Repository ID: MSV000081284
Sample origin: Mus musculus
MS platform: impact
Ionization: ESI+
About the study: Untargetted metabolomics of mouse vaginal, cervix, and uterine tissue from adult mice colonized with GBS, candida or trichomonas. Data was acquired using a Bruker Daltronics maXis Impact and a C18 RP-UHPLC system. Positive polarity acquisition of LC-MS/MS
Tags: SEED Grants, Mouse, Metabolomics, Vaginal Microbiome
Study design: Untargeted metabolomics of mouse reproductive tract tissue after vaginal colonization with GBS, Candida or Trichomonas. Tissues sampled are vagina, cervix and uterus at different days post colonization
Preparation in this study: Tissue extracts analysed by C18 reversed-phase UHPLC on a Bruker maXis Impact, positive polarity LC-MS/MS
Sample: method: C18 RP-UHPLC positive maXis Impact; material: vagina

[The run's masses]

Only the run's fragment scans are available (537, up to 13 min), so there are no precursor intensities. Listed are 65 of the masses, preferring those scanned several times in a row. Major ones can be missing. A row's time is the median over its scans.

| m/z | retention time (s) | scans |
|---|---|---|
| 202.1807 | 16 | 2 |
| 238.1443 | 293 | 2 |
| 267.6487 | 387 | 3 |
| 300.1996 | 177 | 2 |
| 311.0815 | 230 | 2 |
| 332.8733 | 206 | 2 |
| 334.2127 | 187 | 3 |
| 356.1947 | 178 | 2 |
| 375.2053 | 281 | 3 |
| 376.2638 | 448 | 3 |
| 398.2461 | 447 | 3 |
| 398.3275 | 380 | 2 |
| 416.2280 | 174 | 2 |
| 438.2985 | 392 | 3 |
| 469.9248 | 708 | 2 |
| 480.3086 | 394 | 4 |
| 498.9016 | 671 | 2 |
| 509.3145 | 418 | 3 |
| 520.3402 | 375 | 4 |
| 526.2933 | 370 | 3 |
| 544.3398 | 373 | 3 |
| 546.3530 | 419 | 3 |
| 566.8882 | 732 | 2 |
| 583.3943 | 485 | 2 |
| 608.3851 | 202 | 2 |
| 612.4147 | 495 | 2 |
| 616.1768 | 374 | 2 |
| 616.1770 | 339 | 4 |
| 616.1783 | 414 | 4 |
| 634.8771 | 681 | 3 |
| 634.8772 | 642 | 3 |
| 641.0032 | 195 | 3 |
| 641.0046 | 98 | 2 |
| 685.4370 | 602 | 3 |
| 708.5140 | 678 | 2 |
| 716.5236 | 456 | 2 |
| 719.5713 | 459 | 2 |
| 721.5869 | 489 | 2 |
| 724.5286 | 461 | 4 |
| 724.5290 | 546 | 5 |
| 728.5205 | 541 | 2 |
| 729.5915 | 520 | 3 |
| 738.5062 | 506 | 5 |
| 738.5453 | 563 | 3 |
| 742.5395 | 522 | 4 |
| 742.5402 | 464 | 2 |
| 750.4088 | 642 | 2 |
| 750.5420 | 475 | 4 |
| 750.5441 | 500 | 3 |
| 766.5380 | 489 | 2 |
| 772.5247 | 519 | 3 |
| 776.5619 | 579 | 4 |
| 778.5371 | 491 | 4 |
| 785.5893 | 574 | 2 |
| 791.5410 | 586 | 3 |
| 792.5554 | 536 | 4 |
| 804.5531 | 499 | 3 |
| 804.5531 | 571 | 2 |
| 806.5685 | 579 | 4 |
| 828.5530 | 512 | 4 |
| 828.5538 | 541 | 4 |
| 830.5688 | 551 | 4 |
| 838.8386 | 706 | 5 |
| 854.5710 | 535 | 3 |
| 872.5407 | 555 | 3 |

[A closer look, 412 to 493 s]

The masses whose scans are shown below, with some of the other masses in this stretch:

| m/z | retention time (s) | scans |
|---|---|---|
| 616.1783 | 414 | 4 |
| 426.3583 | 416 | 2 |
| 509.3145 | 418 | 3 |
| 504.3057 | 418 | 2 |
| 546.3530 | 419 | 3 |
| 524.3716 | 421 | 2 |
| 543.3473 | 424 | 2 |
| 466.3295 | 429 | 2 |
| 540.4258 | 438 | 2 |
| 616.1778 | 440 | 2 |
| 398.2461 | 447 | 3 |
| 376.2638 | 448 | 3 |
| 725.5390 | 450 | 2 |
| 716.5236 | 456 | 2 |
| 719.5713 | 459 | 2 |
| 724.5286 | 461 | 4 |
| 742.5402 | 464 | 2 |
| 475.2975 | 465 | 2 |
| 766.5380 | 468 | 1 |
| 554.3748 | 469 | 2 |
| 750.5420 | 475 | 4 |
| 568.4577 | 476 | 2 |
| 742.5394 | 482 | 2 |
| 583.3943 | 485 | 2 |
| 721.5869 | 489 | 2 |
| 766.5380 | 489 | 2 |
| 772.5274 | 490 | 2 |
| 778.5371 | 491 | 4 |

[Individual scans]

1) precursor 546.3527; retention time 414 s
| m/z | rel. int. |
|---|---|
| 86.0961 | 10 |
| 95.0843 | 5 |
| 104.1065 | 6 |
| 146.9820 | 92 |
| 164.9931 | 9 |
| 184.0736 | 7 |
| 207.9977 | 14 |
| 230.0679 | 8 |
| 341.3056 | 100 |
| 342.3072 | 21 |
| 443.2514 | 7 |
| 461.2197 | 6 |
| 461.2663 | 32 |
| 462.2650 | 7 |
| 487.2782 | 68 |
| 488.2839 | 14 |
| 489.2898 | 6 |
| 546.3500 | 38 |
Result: Probably LPC 18:0, C26H54NO7P, as [M+Na]+. Confidence 0.78.
Peak assignments:
86.0961: C5H12N+
104.1065: C5H14NO+
146.9820: C2H5NaO4P+
164.9931: C2H7NaO5P+
207.9977: C3H8NNaO6P+
341.3056: C21H41O3+
461.2663: C21H43NaO7P+ (C5H11N lost)
546.3500: precursor

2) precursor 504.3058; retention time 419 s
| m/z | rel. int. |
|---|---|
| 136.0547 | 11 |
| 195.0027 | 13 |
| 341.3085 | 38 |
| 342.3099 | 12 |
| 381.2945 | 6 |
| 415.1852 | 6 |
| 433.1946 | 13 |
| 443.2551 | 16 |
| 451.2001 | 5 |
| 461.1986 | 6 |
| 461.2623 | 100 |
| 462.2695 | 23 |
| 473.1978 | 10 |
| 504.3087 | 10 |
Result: Composition C23H48NNaO7P+; not identified further. A better scan would help confirm this.

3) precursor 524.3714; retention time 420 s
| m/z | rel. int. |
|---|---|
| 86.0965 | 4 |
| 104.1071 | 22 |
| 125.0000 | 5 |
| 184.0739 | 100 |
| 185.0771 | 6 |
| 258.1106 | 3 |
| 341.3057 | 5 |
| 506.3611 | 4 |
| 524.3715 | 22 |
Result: Elutes with scan 1, and the two masses fit one molecule, C26H54NO7P, as [M+Na]+ there and [M+H]+ here. Fragments are those of a lysophosphatidylcholine. Mass fits LPC 18:0, C26H54NO7P, as [M+H]+.
Peak assignments:
104.1071: C5H14NO+
125.0000: C2H6O4P+
184.0739: C5H15NO4P+
341.3057: C21H41O3+
506.3611: C26H53NO6P+ (H2O lost)
524.3715: precursor

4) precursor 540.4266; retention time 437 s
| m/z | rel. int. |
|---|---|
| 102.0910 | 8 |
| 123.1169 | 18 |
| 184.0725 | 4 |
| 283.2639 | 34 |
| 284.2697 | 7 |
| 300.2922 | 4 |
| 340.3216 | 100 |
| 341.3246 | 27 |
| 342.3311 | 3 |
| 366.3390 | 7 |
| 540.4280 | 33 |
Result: Likely formula C31H57NO6 ([M+H]+, ion C31H58NO6+). Confidence 0.81. Class: Fatty Acyls.
Peak assignments:
102.0910: C5H12NO+
123.1169: C9H15+
283.2639: C18H35O2+
340.3216: C21H42NO2+
366.3390: C23H44NO2+
540.4280: precursor
Chance of each structure for C31H57NO6 [M+H]+:
CCCCCCCCCCCCCCCC(=O)OCCN1C(C)(C)CC(OC(=O)CCC(=O)O)CC1(C)C (in silico) (23%)
other (77%)

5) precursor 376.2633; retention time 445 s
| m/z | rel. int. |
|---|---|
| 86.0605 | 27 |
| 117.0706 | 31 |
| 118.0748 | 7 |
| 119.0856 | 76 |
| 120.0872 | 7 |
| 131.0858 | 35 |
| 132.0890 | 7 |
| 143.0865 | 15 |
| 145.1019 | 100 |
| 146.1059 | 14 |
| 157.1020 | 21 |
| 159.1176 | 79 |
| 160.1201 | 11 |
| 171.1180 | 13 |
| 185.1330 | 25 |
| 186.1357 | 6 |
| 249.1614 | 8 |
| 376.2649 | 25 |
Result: Likely formula C26H33NO ([M+H]+, ion C26H34NO+). Confidence 0.88.
Peak assignments:
86.0605: C4H8NO+
117.0706: C9H9+
119.0856: C9H11+
131.0858: C10H11+
143.0865: C11H11+
145.1019: C11H13+
157.1020: C12H13+
159.1176: C12H15+
171.1180: C13H15+
185.1330: C14H17+
376.2649: precursor

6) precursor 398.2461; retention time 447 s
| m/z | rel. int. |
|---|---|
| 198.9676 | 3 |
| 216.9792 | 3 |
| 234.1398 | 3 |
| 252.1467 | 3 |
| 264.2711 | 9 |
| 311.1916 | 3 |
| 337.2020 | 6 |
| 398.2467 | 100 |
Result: Appears at about the same time as scan 5, and the two masses fit one molecule, C26H33NO, as [M+H]+ there and [M+Na]+ here. The ion is then C26H33NNaO+.

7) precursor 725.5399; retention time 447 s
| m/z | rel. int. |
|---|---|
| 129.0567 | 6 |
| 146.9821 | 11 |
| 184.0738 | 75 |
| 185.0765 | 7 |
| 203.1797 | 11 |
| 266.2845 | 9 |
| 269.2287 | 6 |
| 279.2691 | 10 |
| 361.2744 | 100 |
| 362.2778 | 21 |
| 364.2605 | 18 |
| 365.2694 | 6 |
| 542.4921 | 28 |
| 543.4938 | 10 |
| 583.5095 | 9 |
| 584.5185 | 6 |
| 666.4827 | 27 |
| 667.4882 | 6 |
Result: No confident match or formula.

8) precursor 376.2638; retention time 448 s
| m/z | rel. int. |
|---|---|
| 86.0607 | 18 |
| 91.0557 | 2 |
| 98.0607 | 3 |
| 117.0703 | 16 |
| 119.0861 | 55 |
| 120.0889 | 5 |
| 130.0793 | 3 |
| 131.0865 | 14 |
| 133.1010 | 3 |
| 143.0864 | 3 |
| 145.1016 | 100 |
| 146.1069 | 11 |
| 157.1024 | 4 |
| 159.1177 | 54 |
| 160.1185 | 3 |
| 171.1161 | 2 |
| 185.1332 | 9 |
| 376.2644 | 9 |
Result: Best ion formula, uncertain: C26H34NO+. Confidence 0.58.
Peak assignments:
86.0607: C4H8NO+
117.0703: C9H9+
119.0861: C9H11+
131.0865: C10H11+
145.1016: C11H13+
157.1024: C12H13+
159.1177: C12H15+
185.1332: C14H17+
376.2644: precursor

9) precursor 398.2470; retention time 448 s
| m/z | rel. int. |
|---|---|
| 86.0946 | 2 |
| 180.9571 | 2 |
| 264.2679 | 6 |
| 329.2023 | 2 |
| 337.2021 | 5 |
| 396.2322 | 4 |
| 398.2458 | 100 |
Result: Comes out with scan 5, and together they fit one molecule, C26H33NO, as [M+H]+ there and [M+Na]+ here. So this ion is probably C26H33NNaO+.

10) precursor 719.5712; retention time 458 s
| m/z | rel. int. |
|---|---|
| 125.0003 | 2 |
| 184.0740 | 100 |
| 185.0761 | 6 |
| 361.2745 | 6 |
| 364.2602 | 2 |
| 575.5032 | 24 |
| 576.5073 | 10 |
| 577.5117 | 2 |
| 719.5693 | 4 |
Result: Likely formula C39H79N2O7P ([M+H]+, ion C39H80N2O7P+). Confidence 0.79.
Peak assignments:
184.0740: C5H15NO4P+
361.2745: C23H37O3+
719.5693: precursor

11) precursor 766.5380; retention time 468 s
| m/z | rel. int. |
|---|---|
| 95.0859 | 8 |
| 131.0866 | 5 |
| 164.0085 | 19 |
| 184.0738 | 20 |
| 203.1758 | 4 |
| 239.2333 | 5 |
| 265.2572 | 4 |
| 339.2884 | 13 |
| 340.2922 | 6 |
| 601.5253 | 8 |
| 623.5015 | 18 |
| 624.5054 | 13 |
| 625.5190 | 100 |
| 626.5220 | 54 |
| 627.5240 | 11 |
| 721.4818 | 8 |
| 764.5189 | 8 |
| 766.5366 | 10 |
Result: Composition C43H77NO8P+; not identified further.

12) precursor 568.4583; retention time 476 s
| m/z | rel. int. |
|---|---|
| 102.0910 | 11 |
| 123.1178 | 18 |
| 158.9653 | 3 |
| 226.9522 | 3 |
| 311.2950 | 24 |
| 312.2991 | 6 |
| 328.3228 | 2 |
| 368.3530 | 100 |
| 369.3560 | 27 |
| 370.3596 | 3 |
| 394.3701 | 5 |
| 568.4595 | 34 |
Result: Likely formula C33H61NO6 ([M+H]+, ion C33H62NO6+). Confidence 0.85.
Peak assignments:
102.0910: C5H12NO+
123.1178: C9H15+
311.2950: C20H39O2+
368.3530: C23H46NO2+
394.3701: C25H48NO2+
568.4595: precursor
Chance of each structure for C33H61NO6 [M+H]+:
CCCCCCCCCCCCCCCCCC(=O)OCCN1C(C)(C)CC(OC(=O)CCC(=O)O)CC1(C)C (in silico) (21%)
other (79%)

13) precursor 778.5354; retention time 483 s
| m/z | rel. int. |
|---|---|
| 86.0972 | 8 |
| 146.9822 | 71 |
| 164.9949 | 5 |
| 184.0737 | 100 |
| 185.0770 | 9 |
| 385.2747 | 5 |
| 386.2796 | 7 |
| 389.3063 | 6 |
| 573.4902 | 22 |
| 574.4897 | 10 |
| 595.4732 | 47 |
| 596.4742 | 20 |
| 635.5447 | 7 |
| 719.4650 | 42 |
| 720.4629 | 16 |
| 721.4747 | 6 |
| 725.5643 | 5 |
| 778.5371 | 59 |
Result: Best ion formula, uncertain: C42H78NNaO8P+. Confidence 0.87. Class: Glycerophospholipids.
Peak assignments:
86.0972: C5H12N+
146.9822: C2H5NaO4P+
385.2747: C25H37O3+
386.2796: C19H42NNaO3P+
389.3063: C25H41O3+
573.4902: C37H65O4+
719.4650: C39H69NaO8P+ (C3H9N lost)
720.4629: C38H68NNaO8P+ (C4H10 lost)
778.5371: precursor

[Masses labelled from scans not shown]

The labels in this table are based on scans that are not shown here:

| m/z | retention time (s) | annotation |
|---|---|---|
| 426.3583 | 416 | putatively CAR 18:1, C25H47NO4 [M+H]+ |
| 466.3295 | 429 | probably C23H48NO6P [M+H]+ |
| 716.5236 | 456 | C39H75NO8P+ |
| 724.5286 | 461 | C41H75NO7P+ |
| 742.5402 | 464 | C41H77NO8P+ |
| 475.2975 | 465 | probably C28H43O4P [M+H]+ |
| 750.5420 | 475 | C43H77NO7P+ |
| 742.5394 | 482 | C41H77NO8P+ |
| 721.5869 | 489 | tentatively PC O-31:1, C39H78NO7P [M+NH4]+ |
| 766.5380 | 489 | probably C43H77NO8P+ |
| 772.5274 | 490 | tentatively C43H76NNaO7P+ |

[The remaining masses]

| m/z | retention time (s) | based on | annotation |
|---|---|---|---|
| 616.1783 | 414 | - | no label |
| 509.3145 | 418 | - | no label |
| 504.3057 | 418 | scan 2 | probably C23H48NNaO7P+ |
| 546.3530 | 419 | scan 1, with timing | probably [M+Na]+ of the molecule that gives 524.3716 (LPC 18:0) |
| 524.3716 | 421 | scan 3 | LPC 18:0, C26H54NO7P [M+H]+ |
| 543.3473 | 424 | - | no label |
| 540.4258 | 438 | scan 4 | probably C31H57NO6 [M+H]+ |
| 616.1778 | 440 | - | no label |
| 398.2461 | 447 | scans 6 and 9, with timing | probably [M+Na]+ of the molecule that gives 376.2638 (C26H33NO) |
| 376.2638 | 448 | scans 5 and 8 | probably C26H33NO [M+H]+ |
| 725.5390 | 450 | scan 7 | no label |
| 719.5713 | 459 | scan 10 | probably C39H79N2O7P [M+H]+ |
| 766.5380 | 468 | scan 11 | probably C43H77NO8P+ |
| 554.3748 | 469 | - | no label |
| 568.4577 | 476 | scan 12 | probably C33H61NO6 [M+H]+ |
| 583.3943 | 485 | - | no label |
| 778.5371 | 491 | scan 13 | tentatively C42H78NNaO8P+ |

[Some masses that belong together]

- At 421 s, 2 masses probably come from one molecule, LPC 18:0 (C26H54NO7P): 524.3716 [M+H]+ and 546.3530 [M+Na]+.
- At 448 s, 2 masses probably come from one molecule, C26H33NO: 376.2638 [M+H]+ and 398.2461 [M+Na]+.